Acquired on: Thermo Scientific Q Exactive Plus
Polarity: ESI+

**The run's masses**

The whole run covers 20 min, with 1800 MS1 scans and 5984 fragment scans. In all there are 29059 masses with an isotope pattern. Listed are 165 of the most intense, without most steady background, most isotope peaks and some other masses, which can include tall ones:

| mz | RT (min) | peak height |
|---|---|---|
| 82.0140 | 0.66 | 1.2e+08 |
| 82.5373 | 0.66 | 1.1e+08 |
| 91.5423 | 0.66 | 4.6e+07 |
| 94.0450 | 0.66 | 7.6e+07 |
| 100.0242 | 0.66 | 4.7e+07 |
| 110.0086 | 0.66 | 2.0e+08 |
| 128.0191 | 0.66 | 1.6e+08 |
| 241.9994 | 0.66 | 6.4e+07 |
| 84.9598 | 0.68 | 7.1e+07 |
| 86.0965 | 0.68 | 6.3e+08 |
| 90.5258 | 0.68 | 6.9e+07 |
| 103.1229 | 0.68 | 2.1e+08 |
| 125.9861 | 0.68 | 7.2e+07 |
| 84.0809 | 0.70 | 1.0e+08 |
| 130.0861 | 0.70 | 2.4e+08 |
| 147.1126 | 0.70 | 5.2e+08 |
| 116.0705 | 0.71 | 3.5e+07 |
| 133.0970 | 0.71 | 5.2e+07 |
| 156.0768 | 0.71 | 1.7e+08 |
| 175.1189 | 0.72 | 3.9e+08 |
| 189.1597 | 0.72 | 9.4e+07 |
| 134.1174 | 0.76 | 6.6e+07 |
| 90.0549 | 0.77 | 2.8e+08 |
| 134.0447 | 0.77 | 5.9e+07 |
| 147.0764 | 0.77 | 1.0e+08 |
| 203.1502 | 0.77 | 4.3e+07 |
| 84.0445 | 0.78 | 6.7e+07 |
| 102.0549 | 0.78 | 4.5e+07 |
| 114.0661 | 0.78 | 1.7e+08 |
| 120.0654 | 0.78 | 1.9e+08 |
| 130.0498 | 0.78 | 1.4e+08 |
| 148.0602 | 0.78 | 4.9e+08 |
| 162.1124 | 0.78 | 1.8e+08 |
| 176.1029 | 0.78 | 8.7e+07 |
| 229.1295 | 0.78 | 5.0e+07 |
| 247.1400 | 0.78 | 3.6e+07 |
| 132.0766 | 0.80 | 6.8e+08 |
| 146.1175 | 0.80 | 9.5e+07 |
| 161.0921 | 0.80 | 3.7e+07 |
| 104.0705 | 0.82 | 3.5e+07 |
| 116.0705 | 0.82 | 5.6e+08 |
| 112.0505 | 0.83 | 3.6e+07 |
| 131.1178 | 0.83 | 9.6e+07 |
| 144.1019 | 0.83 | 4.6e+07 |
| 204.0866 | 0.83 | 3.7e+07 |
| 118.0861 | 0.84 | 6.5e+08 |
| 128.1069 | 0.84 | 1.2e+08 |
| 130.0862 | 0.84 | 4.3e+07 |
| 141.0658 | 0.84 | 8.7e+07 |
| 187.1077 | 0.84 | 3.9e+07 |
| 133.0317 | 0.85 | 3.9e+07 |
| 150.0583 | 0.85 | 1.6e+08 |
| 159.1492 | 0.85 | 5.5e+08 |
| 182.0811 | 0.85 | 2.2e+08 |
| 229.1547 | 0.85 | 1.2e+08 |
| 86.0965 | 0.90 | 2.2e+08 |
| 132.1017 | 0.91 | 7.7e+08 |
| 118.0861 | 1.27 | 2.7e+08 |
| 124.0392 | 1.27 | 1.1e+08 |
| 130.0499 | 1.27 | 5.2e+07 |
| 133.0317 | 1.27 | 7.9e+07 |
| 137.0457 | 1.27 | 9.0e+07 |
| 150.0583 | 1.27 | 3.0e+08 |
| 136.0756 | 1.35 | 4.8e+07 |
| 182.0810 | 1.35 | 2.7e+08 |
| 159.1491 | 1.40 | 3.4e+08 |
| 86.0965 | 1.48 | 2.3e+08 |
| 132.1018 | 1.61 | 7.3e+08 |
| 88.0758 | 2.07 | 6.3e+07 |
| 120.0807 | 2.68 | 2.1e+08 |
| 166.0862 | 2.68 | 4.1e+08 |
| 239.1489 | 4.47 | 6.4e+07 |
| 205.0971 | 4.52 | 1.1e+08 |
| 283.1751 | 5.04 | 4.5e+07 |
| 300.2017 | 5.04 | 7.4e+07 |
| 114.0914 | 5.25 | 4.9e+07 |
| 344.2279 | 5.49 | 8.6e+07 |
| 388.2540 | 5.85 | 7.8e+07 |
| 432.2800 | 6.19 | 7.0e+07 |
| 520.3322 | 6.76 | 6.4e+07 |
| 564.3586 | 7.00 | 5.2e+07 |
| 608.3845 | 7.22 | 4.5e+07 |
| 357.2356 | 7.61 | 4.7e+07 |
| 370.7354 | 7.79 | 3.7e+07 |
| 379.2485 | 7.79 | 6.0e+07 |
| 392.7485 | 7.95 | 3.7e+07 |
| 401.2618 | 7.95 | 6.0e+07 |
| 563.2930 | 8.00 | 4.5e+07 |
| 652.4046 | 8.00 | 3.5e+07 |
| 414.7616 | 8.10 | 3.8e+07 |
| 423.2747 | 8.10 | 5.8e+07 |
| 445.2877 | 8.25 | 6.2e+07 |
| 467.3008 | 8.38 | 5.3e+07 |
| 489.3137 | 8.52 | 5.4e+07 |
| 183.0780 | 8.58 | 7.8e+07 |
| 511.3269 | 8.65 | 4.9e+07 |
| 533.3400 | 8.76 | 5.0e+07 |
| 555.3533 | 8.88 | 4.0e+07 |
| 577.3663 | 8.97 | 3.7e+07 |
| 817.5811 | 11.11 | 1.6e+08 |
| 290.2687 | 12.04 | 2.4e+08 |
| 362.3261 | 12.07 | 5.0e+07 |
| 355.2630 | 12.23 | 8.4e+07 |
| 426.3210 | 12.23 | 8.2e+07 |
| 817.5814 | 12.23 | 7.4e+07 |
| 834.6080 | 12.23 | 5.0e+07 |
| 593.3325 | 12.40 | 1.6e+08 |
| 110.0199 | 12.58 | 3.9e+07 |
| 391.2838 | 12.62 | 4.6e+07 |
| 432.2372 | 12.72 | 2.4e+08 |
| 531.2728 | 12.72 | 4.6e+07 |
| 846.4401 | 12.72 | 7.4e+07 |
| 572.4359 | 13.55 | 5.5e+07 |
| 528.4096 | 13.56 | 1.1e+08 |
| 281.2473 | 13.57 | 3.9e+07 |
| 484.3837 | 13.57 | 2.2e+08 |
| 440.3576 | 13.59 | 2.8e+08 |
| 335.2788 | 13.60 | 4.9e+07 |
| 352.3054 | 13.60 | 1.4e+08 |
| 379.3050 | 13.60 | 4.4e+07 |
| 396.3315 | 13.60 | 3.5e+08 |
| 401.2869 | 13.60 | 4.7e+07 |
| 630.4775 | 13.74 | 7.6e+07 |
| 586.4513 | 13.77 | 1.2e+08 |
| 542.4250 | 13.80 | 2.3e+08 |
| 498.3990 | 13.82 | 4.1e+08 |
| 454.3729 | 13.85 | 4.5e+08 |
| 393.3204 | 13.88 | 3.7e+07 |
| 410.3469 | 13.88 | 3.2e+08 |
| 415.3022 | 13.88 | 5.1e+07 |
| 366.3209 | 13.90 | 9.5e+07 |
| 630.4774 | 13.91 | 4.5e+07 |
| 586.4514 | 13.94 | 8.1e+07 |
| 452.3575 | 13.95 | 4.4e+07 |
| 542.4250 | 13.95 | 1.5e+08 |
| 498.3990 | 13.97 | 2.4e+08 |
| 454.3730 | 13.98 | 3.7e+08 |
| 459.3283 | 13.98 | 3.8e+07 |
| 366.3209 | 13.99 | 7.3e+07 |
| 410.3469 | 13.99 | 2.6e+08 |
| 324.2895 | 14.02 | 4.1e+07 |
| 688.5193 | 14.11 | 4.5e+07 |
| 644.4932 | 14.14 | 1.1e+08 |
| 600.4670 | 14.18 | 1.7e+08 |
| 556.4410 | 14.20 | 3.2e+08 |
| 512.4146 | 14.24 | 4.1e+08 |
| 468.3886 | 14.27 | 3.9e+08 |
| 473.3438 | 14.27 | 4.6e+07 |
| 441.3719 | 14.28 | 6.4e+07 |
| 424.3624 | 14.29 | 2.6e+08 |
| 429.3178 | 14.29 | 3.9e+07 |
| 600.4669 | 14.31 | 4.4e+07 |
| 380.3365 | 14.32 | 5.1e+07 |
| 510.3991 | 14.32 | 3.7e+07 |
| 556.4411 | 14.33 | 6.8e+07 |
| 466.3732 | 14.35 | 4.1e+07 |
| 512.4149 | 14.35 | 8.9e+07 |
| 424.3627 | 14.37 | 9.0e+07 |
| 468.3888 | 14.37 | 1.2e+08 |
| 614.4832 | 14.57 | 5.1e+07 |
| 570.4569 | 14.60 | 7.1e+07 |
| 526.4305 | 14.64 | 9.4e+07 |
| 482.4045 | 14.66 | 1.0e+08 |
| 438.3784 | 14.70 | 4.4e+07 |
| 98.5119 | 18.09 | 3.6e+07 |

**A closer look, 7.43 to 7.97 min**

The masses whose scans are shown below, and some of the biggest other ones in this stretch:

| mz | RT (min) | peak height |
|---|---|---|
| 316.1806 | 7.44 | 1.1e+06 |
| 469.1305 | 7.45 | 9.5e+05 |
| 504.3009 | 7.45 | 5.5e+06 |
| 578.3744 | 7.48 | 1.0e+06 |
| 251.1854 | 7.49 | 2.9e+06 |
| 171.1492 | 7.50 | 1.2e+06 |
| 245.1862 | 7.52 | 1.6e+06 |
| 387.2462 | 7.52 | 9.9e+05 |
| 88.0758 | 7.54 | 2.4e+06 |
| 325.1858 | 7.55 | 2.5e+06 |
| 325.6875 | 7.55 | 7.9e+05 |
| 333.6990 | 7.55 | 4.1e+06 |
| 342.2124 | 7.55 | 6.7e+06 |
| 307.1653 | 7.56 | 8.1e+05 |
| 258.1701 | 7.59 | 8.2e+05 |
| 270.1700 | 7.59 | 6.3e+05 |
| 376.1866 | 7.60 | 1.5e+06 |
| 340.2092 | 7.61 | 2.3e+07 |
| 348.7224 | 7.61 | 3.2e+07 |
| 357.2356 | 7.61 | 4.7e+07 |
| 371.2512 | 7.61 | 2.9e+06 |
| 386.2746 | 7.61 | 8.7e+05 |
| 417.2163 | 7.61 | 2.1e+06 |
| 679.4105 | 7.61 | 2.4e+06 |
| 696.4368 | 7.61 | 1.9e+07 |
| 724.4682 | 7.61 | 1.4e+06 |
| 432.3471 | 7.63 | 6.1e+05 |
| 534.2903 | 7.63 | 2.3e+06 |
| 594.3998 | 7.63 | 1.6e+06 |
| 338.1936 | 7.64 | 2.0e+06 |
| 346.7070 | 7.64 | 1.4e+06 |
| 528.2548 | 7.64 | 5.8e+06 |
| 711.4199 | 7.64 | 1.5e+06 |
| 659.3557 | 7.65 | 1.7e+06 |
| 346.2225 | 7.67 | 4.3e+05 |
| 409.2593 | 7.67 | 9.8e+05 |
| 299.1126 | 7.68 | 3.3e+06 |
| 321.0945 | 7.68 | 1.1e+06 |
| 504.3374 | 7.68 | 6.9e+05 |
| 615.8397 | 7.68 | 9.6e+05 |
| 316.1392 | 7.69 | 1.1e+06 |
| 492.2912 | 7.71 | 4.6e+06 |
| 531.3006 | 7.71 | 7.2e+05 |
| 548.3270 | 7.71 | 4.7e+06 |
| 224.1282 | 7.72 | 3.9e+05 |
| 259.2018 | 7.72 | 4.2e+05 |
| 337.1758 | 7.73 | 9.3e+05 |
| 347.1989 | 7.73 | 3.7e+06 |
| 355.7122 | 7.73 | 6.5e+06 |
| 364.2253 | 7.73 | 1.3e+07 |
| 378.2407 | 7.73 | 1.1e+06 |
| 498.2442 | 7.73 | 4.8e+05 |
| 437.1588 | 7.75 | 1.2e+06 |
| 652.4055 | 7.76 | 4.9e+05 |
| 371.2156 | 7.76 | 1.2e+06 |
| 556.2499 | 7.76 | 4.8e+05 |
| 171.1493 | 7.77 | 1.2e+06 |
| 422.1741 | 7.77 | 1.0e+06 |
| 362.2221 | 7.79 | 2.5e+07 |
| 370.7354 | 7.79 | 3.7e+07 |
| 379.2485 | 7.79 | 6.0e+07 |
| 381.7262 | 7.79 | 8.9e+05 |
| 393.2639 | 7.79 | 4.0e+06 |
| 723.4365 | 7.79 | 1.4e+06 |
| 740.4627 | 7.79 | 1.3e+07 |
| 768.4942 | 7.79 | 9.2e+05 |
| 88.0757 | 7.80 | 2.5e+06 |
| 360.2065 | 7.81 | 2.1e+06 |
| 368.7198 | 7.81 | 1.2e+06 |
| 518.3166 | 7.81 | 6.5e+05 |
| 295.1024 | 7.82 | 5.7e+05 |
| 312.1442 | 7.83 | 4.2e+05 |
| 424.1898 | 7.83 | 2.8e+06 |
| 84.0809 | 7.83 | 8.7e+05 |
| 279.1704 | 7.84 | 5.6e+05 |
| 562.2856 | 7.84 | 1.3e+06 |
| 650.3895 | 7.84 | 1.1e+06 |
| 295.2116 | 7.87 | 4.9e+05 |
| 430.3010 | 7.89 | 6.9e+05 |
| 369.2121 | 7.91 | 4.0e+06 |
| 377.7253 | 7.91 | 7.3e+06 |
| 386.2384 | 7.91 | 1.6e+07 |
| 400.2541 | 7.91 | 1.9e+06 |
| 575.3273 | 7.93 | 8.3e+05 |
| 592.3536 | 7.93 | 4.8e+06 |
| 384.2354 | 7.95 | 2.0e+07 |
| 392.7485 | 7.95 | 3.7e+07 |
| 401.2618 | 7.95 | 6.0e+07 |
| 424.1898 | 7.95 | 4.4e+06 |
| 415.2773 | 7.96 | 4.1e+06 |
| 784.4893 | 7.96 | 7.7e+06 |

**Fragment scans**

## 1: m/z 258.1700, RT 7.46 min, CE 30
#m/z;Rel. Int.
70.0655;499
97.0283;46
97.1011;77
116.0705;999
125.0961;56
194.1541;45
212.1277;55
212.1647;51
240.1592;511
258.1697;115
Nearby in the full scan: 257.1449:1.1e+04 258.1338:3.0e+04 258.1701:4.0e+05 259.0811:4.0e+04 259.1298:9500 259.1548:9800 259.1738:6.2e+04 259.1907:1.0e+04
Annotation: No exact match. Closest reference: 3-hydroxynonanoyl proline, CCCCCCC(O)CC(=O)N1CCCC1C(=O)O ([M+H]+ 272.1856), shifted by -14.0157 (-CH2). Formula C13H23NO4, [M+H]+. Probably one CH2 fewer (demethylated form or lower homolog); the site is not known.
Assigned peaks:
70.0655 C4H8N+
97.1011 C7H13+
116.0705 C5H10NO2+
125.0961 C8H13O+
194.1541 C12H20NO+ loss of CH2O2 + H2O
212.1647 C12H22NO2+ loss of CH2O2
240.1592 C13H22NO3+ loss of H2O
258.1697 precursor

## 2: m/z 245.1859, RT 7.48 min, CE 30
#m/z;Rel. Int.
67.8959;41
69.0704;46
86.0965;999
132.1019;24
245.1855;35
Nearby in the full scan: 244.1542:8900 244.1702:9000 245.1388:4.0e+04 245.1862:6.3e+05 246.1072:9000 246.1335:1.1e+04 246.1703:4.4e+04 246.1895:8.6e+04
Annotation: Ion C12H25N2O3+, likely [M+H]+ of C12H24N2O3; structure open. Likely class: Carboxylic acids and derivatives.
Chance of each structure for C12H24N2O3 [M+H]+:
Isoleucylisoleucine, CCC(C)C(N)C(=O)NC(C(=O)O)C(C)CC: 6%
Leucylleucine, CC(C)CC(N)C(=O)NC(CC(C)C)C(=O)O: 5%
H-Leu-Ile-OH, CCC(C)C(NC(=O)C(N)CC(C)C)C(=O)O: 5%
H-Ile-Leu-OH, CCC(C)C(N)C(=O)NC(CC(C)C)C(=O)O: 4%
not listed: 80%
Assigned peaks:
69.0704 C5H9+
86.0965 C5H12N+
245.1855 precursor

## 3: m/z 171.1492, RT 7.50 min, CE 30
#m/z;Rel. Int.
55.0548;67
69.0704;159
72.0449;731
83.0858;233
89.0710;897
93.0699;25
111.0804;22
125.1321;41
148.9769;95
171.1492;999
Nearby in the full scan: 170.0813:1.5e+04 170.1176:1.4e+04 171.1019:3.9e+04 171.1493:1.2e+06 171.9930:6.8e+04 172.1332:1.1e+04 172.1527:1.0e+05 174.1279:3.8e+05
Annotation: Ion C9H19N2O+, likely [M+H]+ of C9H18N2O; structure open.
Chance of each structure for C9H18N2O [M+H]+:
3-Cyclohexyl-1,1-dimethylurea, CN(C)C(=O)NC1CCCCC1: 28%
not listed: 72%
Assigned peaks:
55.0548 C4H7+
69.0704 C5H9+
72.0449 C3H6NO+ loss of C6H13N
83.0858 C6H11+ loss of C3H8N2O
89.0710 C3H9N2O+ loss of C6H10
171.1492 precursor

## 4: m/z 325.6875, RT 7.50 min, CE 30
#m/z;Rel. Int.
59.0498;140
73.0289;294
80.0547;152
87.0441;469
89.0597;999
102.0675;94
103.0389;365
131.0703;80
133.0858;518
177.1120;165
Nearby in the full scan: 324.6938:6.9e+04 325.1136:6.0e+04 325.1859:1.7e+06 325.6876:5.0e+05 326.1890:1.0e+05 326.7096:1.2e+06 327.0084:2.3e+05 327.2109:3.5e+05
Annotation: Fragments with one fitting formula: 103.0389 C4H7O3+, 89.0597 C4H9O2+, 87.0441 C4H7O2+, 73.0289 C3H5O2+, 59.0498 C3H7O+. The spectrum may be mixed.

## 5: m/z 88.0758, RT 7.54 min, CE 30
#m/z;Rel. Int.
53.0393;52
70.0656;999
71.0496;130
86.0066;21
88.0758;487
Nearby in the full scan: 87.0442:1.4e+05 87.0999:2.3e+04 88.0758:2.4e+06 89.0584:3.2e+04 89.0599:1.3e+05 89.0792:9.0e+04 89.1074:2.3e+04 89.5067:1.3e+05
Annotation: Ion C4H10NO+, likely [M+H]+ of C4H9NO; structure open.
Chance of each structure for C4H9NO [M+H]+:
3-iminobutan-2-ol, CC(=N)C(C)O: 13%
4-iminobutan-2-ol, CC(O)CC=N: 8%
4-iminobutan-1-ol, N=CCCCO: 5%
not listed: 74%
Assigned peaks:
53.0393 C4H5+ loss of H2O + NH3
70.0656 C4H8N+ loss of H2O
71.0496 C4H7O+ loss of NH3
88.0758 precursor

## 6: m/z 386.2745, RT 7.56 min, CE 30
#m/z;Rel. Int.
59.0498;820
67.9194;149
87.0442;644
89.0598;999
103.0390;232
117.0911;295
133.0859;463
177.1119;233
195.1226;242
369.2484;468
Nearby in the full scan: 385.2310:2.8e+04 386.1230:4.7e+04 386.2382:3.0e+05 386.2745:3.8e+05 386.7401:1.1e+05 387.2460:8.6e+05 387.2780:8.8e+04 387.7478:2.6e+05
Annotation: Ion C17H40NO8+, likely [M+NH4]+ of C17H36O8; structure open. Likely class: Organooxygen compounds.
Chance of each structure for C17H36O8 [M+NH4]+:
CC(CO)OCC(C)OCC(C)OCCOCCOCCOCCO (in silico): 15%
CCCOCCOCCOCCOCCOCCOCCOCCO: 4%
not listed: 81%
Assigned peaks:
59.0498 C3H7O+
87.0442 C4H7O2+
89.0598 C4H9O2+
103.0390 C4H7O3+
117.0911 C6H13O2+
177.1119 C8H17O4+
195.1226 C8H19O5+
369.2484 C17H37O8+ loss of NH3

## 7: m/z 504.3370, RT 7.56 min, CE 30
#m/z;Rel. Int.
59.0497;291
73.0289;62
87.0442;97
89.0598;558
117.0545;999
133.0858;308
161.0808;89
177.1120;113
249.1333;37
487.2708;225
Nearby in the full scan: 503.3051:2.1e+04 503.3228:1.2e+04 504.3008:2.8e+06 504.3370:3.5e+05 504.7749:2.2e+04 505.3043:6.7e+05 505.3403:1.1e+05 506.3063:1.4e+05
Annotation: Ion C22H50NO11+, likely [M+NH4]+ of C22H46O11; structure open. Likely class: Organooxygen compounds.
Chance of each structure for C22H46O11 [M+NH4]+:
CC(O)COC(C)COCCOCCOCCOCCOCCOCCOCCOCCO (in silico): 9%
CC(CO)OCC(C)OCCOCCOCCOCCOCCOCCOCCOCCO (in silico): 5%
not listed: 86%
Assigned peaks:
59.0497 C3H7O+
73.0289 C3H5O2+
87.0442 C4H7O2+
89.0598 C4H9O2+
117.0545 C5H9O3+
161.0808 C7H13O4+
177.1120 C8H17O4+

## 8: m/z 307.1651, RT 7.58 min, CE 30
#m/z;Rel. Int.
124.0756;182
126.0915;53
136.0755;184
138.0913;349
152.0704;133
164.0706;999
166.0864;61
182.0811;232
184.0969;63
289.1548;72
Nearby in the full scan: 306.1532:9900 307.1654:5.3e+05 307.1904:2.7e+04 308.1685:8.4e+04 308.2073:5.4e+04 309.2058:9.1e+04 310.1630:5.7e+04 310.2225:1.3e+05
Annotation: The ion is C16H23N2O4+.
Assigned peaks:
124.0756 C7H10NO+
126.0915 C7H12NO+
136.0755 C8H10NO+
138.0913 C8H12NO+
152.0704 C8H10NO2+
164.0706 C9H10NO2+
166.0864 C9H12NO2+
182.0811 C9H12NO3+
184.0969 C9H14NO3+
289.1548 C16H21N2O3+ loss of H2O

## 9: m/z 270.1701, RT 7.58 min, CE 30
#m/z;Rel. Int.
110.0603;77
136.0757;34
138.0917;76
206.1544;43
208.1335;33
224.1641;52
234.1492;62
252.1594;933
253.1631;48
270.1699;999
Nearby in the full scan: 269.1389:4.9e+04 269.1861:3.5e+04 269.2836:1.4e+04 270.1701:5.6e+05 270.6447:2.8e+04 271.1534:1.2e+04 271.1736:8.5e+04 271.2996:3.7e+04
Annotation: Ion C14H24NO4+, likely [M+H]+ of C14H23NO4; structure open.
Chance of each structure for C14H23NO4 [M+H]+:
O=C(O)CCCCCCCC(=O)C=CC=NCCO: 28%
CCCCCCCC(=O)C1=C(O)C(CCO)NC1=O: 5%
not listed: 67%
Assigned peaks:
110.0603 C6H8NO+
138.0917 C8H12NO+
206.1544 C13H20NO+ loss of CH2O2 + H2O
224.1641 C13H22NO2+ loss of CH2O2
234.1492 C14H20NO2+ loss of 2 H2O
252.1594 C14H22NO3+ loss of H2O
270.1699 precursor

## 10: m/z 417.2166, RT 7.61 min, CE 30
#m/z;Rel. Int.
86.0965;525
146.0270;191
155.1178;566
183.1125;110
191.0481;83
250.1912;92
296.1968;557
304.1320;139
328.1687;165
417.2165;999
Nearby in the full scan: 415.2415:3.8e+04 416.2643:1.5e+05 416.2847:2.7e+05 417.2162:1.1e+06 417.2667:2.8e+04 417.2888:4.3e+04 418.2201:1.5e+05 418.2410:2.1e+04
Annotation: The ion is C18H33N4O5S+.
Assigned peaks:
86.0965 C5H12N+
146.0270 C5H8NO2S+
155.1178 C8H15N2O+
183.1125 C9H15N2O2+
191.0481 C6H11N2O3S+
250.1912 C14H24N3O+
296.1968 C15H26N3O3+
304.1320 C12H22N3O4S+
328.1687 C15H26N3O3S+ loss of C3H7NO2
417.2165 precursor

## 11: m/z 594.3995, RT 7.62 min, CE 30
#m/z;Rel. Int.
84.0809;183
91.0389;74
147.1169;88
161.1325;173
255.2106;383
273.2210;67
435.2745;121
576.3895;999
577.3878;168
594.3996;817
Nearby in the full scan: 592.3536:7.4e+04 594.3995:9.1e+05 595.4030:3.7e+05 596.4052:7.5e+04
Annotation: Ion C33H56NO8+, likely [M+H]+ of C33H55NO8; structure open.
Chance of each structure for C33H55NO8 [M+H]+:
CC1CNC2(OC3CC4C5CCC6CC(OC7OC(CO)C(O)C(O)C7O)CCC6(C)C5CCC4(C)C3C2C)C(O)C1 (in silico): 12%
not listed: 88%
Assigned peaks:
84.0809 C5H10N+
91.0389 C3H7O3+
147.1169 C11H15+
161.1325 C12H17+
255.2106 C19H27+
273.2210 C19H29O+
435.2745 C25H39O6+
576.3895 C33H54NO7+ loss of H2O
594.3996 precursor

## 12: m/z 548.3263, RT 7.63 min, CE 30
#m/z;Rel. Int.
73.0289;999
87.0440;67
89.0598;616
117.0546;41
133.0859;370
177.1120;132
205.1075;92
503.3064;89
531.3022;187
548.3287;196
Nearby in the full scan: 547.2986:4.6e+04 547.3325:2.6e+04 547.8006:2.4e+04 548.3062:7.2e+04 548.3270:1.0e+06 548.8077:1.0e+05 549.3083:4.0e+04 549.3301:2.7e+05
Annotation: Ion C23H50NO13+, likely [M+NH4]+ of C23H46O13; structure open. Likely class: Carboxylic acids and derivatives.
Chance of each structure for C23H46O13 [M+NH4]+:
O=COCCOCCOCCOCCOCCOCCOCCOCCOCCOCCOCCO (in silico): 20%
not listed: 80%
Assigned peaks:
73.0289 C3H5O2+
87.0440 C4H7O2+
89.0598 C4H9O2+
117.0546 C5H9O3+
177.1120 C8H17O4+
205.1075 C9H17O5+
503.3064 C22H47O12+ loss of CH3NO
531.3022 C23H47O13+ loss of NH3
548.3287 precursor

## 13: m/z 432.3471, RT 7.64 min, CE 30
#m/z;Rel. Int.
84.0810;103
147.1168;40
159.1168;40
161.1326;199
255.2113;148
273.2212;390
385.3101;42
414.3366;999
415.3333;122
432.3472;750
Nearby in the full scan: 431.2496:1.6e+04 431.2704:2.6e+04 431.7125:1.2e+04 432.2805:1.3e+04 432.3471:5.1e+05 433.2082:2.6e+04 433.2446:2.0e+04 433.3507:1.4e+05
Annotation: The ion is C27H46NO3+.
Assigned peaks:
84.0810 C5H10N+
161.1326 C12H17+
255.2113 C19H27+
273.2212 C19H29O+
385.3101 C26H41O2+ loss of CH5NO
414.3366 C27H44NO2+ loss of H2O
432.3472 precursor

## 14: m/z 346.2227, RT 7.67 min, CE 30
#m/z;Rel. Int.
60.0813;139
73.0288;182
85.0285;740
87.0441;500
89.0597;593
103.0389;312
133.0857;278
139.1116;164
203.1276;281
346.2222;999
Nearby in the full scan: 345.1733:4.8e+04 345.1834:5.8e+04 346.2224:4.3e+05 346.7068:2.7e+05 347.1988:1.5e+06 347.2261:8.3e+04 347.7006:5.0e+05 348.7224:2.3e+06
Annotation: Level 3: CAR 10:1;O2 | C17H31NO6 | [M+H]+.
Assigned peaks:
60.0813 C3H10N+
73.0288 C3H5O2+
85.0285 C4H5O2+
87.0441 C4H7O2+
89.0597 C4H9O2+
103.0389 C4H7O3+
139.1116 C9H15O+
203.1276 C10H19O4+
346.2222 precursor

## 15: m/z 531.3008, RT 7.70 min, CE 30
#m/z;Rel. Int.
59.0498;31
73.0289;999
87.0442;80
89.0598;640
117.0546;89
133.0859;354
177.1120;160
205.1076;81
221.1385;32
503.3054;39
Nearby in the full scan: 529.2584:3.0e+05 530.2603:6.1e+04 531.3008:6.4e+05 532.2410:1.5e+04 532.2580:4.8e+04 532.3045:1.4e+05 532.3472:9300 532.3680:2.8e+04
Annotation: Appears at about the same time as scan 12, and the two masses fit one molecule, C23H46O13, as [M+NH4]+ there and [M+H]+ here. So this ion is probably C23H47O13+.
Chance of each structure for C23H46O13 [M+H]+:
COC(=O)COCCOCCOCCOCCOCCOCCOCCOCCOCCOCCO: 30%
O=C(O)CCOCCOCCOCCOCCOCCOCCOCCOCCOCCOCCO: 27%
not listed: 43%
Assigned peaks:
73.0289 C3H5O2+
87.0442 C4H7O2+
89.0598 C4H9O2+
117.0546 C5H9O3+
177.1120 C8H17O4+
205.1076 C9H17O5+

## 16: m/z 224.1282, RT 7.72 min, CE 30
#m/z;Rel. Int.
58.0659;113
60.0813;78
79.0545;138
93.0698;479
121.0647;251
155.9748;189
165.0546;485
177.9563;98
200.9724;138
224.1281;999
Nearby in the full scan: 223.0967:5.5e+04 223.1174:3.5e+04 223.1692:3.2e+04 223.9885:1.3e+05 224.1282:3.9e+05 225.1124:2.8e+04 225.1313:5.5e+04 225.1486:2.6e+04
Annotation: The ion is C12H18NO3+.
Assigned peaks:
58.0659 C3H8N+
60.0813 C3H10N+
79.0545 C6H7+
93.0698 C7H9+
121.0647 C8H9O+
165.0546 C9H9O3+ loss of C3H9N
224.1281 precursor

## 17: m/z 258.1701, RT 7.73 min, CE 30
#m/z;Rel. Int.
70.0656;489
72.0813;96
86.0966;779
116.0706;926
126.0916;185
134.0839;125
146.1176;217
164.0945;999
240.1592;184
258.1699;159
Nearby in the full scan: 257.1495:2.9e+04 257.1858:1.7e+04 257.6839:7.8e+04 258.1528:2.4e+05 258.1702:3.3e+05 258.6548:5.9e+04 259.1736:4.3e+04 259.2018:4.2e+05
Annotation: Ion C13H24NO4+, likely [M+H]+ of C13H23NO4; structure open. Likely class: Carboxylic acids and derivatives. The spectrum may be mixed.
Chance of each structure for C13H23NO4 [M+H]+:
CCCCCC(O)CC(=O)N1CCCC1C(=O)O (in silico): 15%
not listed: 85%
Assigned peaks:
70.0656 C4H8N+
72.0813 C4H10N+
86.0966 C5H12N+
116.0706 C5H10NO2+
126.0916 C7H12NO+
146.1176 C7H16NO2+
240.1592 C13H22NO3+ loss of H2O
258.1699 precursor

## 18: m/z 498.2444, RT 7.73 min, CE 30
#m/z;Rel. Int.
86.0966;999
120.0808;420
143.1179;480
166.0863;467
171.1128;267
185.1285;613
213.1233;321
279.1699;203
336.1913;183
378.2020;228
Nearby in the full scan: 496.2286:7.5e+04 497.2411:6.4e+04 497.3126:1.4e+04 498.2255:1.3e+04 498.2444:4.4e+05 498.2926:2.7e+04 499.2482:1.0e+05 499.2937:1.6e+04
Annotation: Ion formula probably C23H36N3O9+. Likely class: Carboxylic acids and derivatives.
Assigned peaks:
86.0966 C5H12N+
120.0808 C8H10N+
143.1179 C7H15N2O+
166.0863 C9H12NO2+
171.1128 C8H15N2O2+
185.1285 C9H17N2O2+
213.1233 C10H17N2O3+
279.1699 C15H23N2O3+
336.1913 C17H26N3O4+
378.2020 C19H28N3O5+

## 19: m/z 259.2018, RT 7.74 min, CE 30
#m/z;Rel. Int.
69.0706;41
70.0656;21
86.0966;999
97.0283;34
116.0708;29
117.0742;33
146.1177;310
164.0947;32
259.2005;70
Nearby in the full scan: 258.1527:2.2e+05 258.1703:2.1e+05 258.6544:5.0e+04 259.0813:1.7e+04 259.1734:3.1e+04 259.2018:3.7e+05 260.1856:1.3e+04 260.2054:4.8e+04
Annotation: [M+H]+ of C13H26N2O3; a weak lead is Leu-leu-ome, COC(=O)C(CC(C)C)NC(=O)C(N)CC(C)C or something close to it. Likely class: Carboxylic acids and derivatives.
Assigned peaks:
69.0706 C5H9+
86.0966 C5H12N+
146.1177 C7H16NO2+
259.2005 precursor

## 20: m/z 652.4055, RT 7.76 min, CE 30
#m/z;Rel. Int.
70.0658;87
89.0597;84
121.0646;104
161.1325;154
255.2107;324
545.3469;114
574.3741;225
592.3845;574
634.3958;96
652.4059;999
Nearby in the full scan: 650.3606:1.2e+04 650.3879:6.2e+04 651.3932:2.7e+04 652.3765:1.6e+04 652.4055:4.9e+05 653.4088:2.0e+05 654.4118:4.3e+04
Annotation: The ion is C35H58NO10+. Likely class: Steroids and steroid derivatives.
Assigned peaks:
70.0658 C4H8N+
121.0646 C8H9O+
161.1325 C12H17+
255.2107 C19H27+
545.3469 C32H49O7+
574.3741 C33H52NO7+ loss of C2H6O3
592.3845 C33H54NO8+ loss of C2H4O2
634.3958 C35H56NO9+ loss of H2O
652.4059 precursor

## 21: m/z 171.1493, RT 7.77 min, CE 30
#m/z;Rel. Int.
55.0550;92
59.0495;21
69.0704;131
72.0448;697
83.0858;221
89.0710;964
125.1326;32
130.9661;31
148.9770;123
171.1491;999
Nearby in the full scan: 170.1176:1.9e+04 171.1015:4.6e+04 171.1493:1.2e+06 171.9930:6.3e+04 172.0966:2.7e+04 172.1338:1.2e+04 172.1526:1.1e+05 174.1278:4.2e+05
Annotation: Ion C9H19N2O+, likely [M+H]+ of C9H18N2O; structure open.
Chance of each structure for C9H18N2O [M+H]+:
3-Cyclohexyl-1,1-dimethylurea, CN(C)C(=O)NC1CCCCC1: 28%
not listed: 72%
Assigned peaks:
55.0550 C4H7+
69.0704 C5H9+
72.0448 C3H6NO+ loss of C6H13N
83.0858 C6H11+ loss of C3H8N2O
89.0710 C3H9N2O+ loss of C6H10
171.1491 precursor

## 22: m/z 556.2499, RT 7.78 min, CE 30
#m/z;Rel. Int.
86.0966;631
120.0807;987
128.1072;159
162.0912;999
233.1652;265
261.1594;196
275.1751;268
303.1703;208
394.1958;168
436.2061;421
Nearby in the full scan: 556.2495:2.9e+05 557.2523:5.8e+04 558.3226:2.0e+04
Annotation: Precursor loses C6H10O5 to 394.1958. Fragments with one fitting formula: 128.1072 C7H14NO+, 120.0807 C8H10N+, 86.0966 C5H12N+. Ranked ion formulas (unconfirmed): C25H38N3O11+ 0.11.

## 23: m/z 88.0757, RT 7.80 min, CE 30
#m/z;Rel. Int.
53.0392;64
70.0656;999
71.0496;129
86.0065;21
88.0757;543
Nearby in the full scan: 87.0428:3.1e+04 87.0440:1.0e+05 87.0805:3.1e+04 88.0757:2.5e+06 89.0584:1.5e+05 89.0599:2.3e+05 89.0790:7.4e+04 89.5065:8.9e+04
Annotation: Ion C4H10NO+, likely [M+H]+ of C4H9NO; structure open.
Chance of each structure for C4H9NO [M+H]+:
3-aminobut-3-en-2-ol, C=C(N)C(C)O: 6%
1-aminobut-3-en-1-ol, C=CCC(N)O: 4%
2-methylazetidin-2-ol, CC1(O)CCN1: 4%
not listed: 86%
Assigned peaks:
53.0392 C4H5+ loss of H2O + NH3
70.0656 C4H8N+ loss of H2O
71.0496 C4H7O+ loss of NH3
88.0757 precursor

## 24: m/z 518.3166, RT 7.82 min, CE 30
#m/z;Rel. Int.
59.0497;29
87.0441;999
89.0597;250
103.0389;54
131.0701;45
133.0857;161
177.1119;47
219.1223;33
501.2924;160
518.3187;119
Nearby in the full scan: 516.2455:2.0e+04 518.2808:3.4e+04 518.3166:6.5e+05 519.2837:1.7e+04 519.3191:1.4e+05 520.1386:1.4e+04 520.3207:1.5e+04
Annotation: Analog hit: undecaethylene glycol | OCCOCCOCCOCCOCCOCCOCCOCCOCCOCCOCCO | [M+NH4]+ | delta -2.0157 | -H2. Likely C22H44O12, observed as [M+NH4]+. Treat the relationship as a lead only.
Assigned peaks:
87.0441 C4H7O2+
89.0597 C4H9O2+
131.0701 C6H11O3+
177.1119 C8H17O4+
219.1223 C10H19O5+
501.2924 C22H45O12+ loss of NH3
518.3187 precursor

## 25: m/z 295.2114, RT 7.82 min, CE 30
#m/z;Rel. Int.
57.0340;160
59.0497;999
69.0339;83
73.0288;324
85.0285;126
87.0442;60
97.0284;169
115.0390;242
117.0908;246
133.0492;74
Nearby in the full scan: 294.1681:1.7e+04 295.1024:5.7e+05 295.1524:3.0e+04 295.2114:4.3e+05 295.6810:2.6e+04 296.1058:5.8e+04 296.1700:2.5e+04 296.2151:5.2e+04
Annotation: Ion C14H31O6+, likely [M+H]+ of C14H30O6; structure open. Likely class: Organooxygen compounds.
Chance of each structure for C14H30O6 [M+H]+:
CC(O)COC(C)COCCOCC(C)OCC(C)O: 8%
CC(O)COC(C)COC(C)COC(C)COCCO (in silico): 4%
not listed: 88%
Assigned peaks:
57.0340 C3H5O+
59.0497 C3H7O+
69.0339 C4H5O+
73.0288 C3H5O2+
85.0285 C4H5O2+
87.0442 C4H7O2+
97.0284 C5H5O2+
115.0390 C5H7O3+
117.0908 C6H13O2+
133.0492 C5H9O4+

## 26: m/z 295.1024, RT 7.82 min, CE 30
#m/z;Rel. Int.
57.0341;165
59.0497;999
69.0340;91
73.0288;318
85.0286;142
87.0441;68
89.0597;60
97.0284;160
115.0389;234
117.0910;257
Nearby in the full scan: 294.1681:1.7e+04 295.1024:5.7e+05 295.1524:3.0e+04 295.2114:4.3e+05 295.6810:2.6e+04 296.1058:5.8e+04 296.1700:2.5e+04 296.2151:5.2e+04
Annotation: The ion is C11H19O9+.
Chance of each structure for C11H20O10 [M+H-H2O]+:
Vicianose, OC1COC(OCC2OC(O)C(O)C(O)C2O)C(O)C1O: 15%
not listed: 85%
Assigned peaks:
57.0341 C3H5O+
59.0497 C3H7O+
69.0340 C4H5O+
73.0288 C3H5O2+
85.0286 C4H5O2+
87.0441 C4H7O2+
89.0597 C4H9O2+
97.0284 C5H5O2+
115.0389 C5H7O3+
117.0910 C6H13O2+

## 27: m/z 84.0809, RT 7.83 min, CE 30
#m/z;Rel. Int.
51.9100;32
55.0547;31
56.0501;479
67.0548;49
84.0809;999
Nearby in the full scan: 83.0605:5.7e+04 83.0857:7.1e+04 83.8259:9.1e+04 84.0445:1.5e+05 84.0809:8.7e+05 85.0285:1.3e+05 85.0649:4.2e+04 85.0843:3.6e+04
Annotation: The ion is C5H10N+. May be an in-source fragment.
Assigned peaks:
55.0547 C4H7+ loss of CH3N
56.0501 C3H6N+ loss of C2H4
67.0548 C5H7+ loss of NH3
84.0809 precursor

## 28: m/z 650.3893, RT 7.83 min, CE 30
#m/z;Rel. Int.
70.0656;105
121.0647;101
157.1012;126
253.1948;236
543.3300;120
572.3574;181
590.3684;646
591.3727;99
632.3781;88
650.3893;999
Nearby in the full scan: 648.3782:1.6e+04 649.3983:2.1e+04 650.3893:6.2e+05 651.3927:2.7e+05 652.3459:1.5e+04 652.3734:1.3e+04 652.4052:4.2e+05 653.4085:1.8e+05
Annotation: Ion C35H56NO10+, likely [M+H]+ of C35H55NO10; structure open.
Assigned peaks:
70.0656 C4H8N+
121.0647 C8H9O+
157.1012 C12H13+
253.1948 C19H25+
543.3300 C32H47O7+
572.3574 C33H50NO7+ loss of C2H6O3
590.3684 C33H52NO8+ loss of C2H4O2
632.3781 C35H54NO9+ loss of H2O
650.3893 precursor

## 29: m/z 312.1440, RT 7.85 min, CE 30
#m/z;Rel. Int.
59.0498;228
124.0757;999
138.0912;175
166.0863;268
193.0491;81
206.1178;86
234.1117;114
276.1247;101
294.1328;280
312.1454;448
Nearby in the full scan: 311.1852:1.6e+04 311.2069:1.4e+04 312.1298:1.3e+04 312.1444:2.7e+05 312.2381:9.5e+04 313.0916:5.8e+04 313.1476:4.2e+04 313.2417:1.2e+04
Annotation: Ion C15H22NO6+, likely [M+H]+ of C15H21NO6; structure open.
Assigned peaks:
59.0498 C3H7O+
124.0757 C7H10NO+
138.0912 C8H12NO+
166.0863 C9H12NO2+
193.0491 C10H9O4+
206.1178 C12H16NO2+
234.1117 C13H16NO3+ loss of C2H6O3
294.1328 C15H20NO5+ loss of H2O
312.1454 precursor

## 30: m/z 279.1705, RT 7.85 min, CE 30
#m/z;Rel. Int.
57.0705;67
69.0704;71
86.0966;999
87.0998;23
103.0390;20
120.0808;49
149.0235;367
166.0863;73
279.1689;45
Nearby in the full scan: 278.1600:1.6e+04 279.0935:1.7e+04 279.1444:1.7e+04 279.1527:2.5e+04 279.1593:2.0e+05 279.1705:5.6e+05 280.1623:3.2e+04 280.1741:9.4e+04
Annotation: Ion C15H23N2O3+, likely [M+H]+ of C15H22N2O3; structure open. Likely class: Carboxylic acids and derivatives.
Chance of each structure for C15H22N2O3 [M+H]+:
H-Ile-Phe, CCC(C)C(N)C(=O)NC(Cc1ccccc1)C(=O)O: 17%
H-Leu-Phe-OH, CC(C)CC(N)C(=O)NC(Cc1ccccc1)C(=O)O: 6%
not listed: 77%
Assigned peaks:
57.0705 C4H9+
69.0704 C5H9+
86.0966 C5H12N+
120.0808 C8H10N+
149.0235 C8H5O3+
166.0863 C9H12NO2+
279.1689 precursor

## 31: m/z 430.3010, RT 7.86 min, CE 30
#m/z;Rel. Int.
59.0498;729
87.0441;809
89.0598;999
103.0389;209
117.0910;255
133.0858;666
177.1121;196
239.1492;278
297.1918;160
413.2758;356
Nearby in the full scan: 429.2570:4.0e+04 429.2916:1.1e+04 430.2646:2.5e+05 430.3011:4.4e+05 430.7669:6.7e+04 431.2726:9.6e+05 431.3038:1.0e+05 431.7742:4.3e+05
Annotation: Ion C19H44NO9+, likely [M+NH4]+ of C19H40O9; structure open. Likely class: Organooxygen compounds.
Chance of each structure for C19H40O9 [M+NH4]+:
CC(CO)OCC(C)OCC(C)OCCOCCOCCOCCOCCO (in silico): 15%
not listed: 85%
Assigned peaks:
59.0498 C3H7O+
87.0441 C4H7O2+
89.0598 C4H9O2+
103.0389 C4H7O3+
117.0910 C6H13O2+
177.1121 C8H17O4+
239.1492 C10H23O6+
297.1918 C13H29O7+
413.2758 C19H41O9+ loss of NH3

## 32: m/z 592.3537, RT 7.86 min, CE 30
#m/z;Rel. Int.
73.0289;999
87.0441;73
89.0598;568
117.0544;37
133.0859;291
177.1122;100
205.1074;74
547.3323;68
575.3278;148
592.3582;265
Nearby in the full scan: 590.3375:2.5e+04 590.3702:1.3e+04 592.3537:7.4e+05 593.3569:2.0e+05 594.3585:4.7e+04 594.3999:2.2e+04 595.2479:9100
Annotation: Ion C25H54NO14+, likely [M+NH4]+ of C25H50O14; structure open. Likely class: Carboxylic acids and derivatives.
Chance of each structure for C25H50O14 [M+NH4]+:
O=COCCOCCOCCOCCOCCOCCOCCOCCOCCOCCOCCOCCO (in silico): 19%
COC(=O)COCCOCCOCCOCCOCCOCCOCCOCCOCCOCCOCCO: 5%
O=C(O)CCOCCOCCOCCOCCOCCOCCOCCOCCOCCOCCOCCO: 4%
not listed: 72%
Assigned peaks:
73.0289 C3H5O2+
87.0441 C4H7O2+
89.0598 C4H9O2+
177.1122 C8H17O4+
205.1074 C9H17O5+
547.3323 C24H51O13+ loss of CH3NO
575.3278 C25H51O14+ loss of NH3
592.3582 precursor

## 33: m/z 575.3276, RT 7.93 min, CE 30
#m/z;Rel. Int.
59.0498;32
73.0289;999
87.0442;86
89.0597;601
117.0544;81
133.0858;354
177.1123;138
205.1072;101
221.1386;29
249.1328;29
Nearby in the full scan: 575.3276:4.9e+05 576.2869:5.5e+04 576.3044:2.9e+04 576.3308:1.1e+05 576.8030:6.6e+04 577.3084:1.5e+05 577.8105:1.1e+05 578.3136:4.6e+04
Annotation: Elutes with scan 32, and the two masses fit one molecule, C25H50O14, as [M+NH4]+ there and [M+H]+ here. So this ion is probably C25H51O14+.
Chance of each structure for C25H50O14 [M+H]+:
O=COCCOCCOCCOCCOCCOCCOCCOCCOCCOCCOCCOCCO (in silico): 16%
O=C(O)CCOCCOCCOCCOCCOCCOCCOCCOCCOCCOCCOCCO: 6%
COC(=O)COCCOCCOCCOCCOCCOCCOCCOCCOCCOCCOCCO: 4%
not listed: 74%
Assigned peaks:
73.0289 C3H5O2+
87.0442 C4H7O2+
89.0597 C4H9O2+
117.0544 C5H9O3+
177.1123 C8H17O4+
205.1072 C9H17O5+

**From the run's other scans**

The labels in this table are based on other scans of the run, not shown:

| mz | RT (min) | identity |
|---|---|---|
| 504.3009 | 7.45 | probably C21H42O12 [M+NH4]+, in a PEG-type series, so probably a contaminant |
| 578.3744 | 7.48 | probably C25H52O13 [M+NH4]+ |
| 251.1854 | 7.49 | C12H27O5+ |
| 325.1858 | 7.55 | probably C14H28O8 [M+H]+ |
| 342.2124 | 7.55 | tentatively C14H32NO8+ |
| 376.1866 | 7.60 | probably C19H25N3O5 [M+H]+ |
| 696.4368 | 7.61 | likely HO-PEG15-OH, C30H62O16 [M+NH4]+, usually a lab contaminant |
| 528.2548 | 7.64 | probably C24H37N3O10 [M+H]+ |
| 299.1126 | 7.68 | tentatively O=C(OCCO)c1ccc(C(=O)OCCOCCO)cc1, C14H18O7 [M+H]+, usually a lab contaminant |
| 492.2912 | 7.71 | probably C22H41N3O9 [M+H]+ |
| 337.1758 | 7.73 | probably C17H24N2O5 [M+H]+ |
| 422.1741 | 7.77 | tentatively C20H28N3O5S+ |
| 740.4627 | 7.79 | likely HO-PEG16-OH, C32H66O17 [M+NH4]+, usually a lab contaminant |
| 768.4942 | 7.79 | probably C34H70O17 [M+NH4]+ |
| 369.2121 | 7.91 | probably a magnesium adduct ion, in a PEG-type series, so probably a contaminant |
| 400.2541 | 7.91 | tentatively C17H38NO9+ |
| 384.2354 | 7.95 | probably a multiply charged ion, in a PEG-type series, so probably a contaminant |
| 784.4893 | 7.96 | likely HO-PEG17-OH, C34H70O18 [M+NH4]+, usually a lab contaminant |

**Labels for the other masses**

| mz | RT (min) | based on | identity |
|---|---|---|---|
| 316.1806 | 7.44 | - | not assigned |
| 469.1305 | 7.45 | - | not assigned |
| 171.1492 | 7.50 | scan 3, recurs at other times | probably C9H18N2O [M+H]+ (perhaps background, or a peak's tail) |
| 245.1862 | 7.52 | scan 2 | probably C12H24N2O3 [M+H]+ |
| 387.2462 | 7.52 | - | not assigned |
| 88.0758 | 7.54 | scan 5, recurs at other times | probably C4H9NO [M+H]+ (perhaps background, or a peak's tail) |
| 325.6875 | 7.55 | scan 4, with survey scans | probably an isotope peak of 325.1858 |
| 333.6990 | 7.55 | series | probably an ethoxylated polymer, in a series 44.026 Da apart in neutral mass |
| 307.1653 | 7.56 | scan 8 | C16H23N2O4+ |
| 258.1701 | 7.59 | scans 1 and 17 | probably C13H23NO4 [M+H]+ |
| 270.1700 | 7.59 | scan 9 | probably C14H23NO4 [M+H]+ |
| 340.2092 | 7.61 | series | probably an ethoxylated polymer, in a series 44.026 Da apart in neutral mass |
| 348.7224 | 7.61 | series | probably an ethoxylated polymer, in a series 44.026 Da apart in neutral mass |
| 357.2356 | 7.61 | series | probably an ethoxylated polymer, in a series 44.026 Da apart in neutral mass |
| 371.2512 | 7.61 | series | probably an ethoxylated polymer, in a series 44.026 Da apart in neutral mass |
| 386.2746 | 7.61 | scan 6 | probably C17H36O8 [M+NH4]+ |
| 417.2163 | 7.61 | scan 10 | C18H33N4O5S+ |
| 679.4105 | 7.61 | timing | probably [M+H]+ of the molecule that gives 696.4368 (likely HO-PEG15-OH), usually a lab contaminant |
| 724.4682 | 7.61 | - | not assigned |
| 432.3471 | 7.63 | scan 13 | C27H46NO3+ |
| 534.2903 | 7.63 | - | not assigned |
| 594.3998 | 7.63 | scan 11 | probably C33H55NO8 [M+H]+ |
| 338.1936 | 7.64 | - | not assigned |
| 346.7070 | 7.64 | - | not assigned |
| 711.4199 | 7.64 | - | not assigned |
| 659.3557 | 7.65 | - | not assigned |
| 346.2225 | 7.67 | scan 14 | CAR 10:1;O2, C17H31NO6 [M+H]+ |
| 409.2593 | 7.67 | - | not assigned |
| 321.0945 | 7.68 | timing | probably [M+Na]+ of the molecule that gives 299.1126 (tentatively O=C(OCCO)c1ccc(C(=O)OCCOCCO)cc1), usually a lab contaminant |
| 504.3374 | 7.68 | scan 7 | probably C22H46O11 [M+NH4]+ |
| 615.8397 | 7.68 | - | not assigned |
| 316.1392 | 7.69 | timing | probably [M+NH4]+ of the molecule that gives 299.1126 (tentatively O=C(OCCO)c1ccc(C(=O)OCCOCCO)cc1), usually a lab contaminant |
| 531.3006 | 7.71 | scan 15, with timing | probably [M+H]+ of the molecule that gives 548.3270 (C23H46O13), in a PEG-type series, so probably a contaminant |
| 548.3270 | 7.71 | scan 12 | probably C23H46O13 [M+NH4]+, in a PEG-type series, so probably a contaminant |
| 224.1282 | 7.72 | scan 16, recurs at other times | C12H18NO3+ (perhaps background, or a peak's tail) |
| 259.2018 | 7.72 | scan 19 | tentatively Leu-leu-ome or an isomer, C13H26N2O3 [M+H]+ |
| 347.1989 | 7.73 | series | probably an ethoxylated polymer, in a series 44.026 Da apart in neutral mass |
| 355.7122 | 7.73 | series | probably an ethoxylated polymer, in a series 44.026 Da apart in neutral mass |
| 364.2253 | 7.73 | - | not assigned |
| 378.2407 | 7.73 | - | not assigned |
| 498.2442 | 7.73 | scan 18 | tentatively C23H36N3O9+ |
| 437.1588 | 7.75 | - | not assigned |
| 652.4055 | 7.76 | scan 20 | C35H58NO10+ |
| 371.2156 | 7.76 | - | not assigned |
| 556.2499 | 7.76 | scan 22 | not assigned |
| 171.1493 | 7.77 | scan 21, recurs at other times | probably C9H18N2O [M+H]+ (perhaps background, or a peak's tail) |
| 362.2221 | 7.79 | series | probably an ethoxylated polymer, in a series 44.026 Da apart in neutral mass |
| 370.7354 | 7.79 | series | probably an ethoxylated polymer, in a series 44.026 Da apart in neutral mass |
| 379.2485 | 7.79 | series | probably an ethoxylated polymer, in a series 44.026 Da apart in neutral mass |
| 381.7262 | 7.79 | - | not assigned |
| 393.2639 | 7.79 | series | probably an ethoxylated polymer, in a series 44.026 Da apart in neutral mass |
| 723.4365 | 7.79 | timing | probably [M+H]+ of the molecule that gives 740.4627 (likely HO-PEG16-OH), usually a lab contaminant |
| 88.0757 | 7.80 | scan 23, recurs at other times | probably C4H9NO [M+H]+ (perhaps background, or a peak's tail) |
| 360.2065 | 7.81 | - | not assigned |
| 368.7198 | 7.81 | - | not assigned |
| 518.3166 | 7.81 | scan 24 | probably C22H44O12 [M+NH4]+ |
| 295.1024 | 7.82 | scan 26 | C11H19O9+ |
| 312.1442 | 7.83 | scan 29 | probably C15H21NO6 [M+H]+ |
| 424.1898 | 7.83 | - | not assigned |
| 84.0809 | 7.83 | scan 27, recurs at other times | C5H10N+ (perhaps background, or a peak's tail) |
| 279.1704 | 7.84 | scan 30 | probably C15H22N2O3 [M+H]+ |
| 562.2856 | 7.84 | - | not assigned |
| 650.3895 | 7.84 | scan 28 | probably C35H55NO10 [M+H]+ |
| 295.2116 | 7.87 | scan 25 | probably C14H30O6 [M+H]+ |
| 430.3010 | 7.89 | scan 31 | probably C19H40O9 [M+NH4]+ |
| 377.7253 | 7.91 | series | probably an ethoxylated polymer, in a series 44.026 Da apart in neutral mass |
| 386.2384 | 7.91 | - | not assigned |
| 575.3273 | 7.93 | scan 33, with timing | probably [M+H]+ of the molecule that gives 592.3536 (C25H50O14), in a PEG-type series, so probably a contaminant |
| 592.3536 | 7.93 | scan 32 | probably C25H50O14 [M+NH4]+, in a PEG-type series, so probably a contaminant |
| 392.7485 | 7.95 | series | probably an ethoxylated polymer, in a series 44.026 Da apart in neutral mass |
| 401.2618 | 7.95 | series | probably an ethoxylated polymer, in a series 44.026 Da apart in neutral mass |
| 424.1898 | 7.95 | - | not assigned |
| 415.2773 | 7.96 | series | probably an ethoxylated polymer, in a series 44.026 Da apart in neutral mass |

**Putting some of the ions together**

- At 7.61 min, 2 masses probably come from one molecule, likely HO-PEG15-OH (C30H62O16), usually a lab contaminant: 696.4368 [M+NH4]+ and 679.4105 [M+H]+.
- At 7.68 min, 3 masses probably come from one molecule, tentatively O=C(OCCO)c1ccc(C(=O)OCCOCCO)cc1 (C14H18O7), usually a lab contaminant: 299.1126 [M+H]+, 321.0945 [M+Na]+ and 316.1392 [M+NH4]+.
- At 7.71 min, 2 masses probably come from one molecule, C23H46O13, in a PEG-type series, so probably a contaminant: 548.3270 [M+NH4]+ and 531.3006 [M+H]+.
- At 7.79 min, 2 masses probably come from one molecule, likely HO-PEG16-OH (C32H66O17), usually a lab contaminant: 740.4627 [M+NH4]+ and 723.4365 [M+H]+.
- At 7.93 min, 2 masses probably come from one molecule, C25H50O14, in a PEG-type series, so probably a contaminant: 592.3536 [M+NH4]+ and 575.3273 [M+H]+.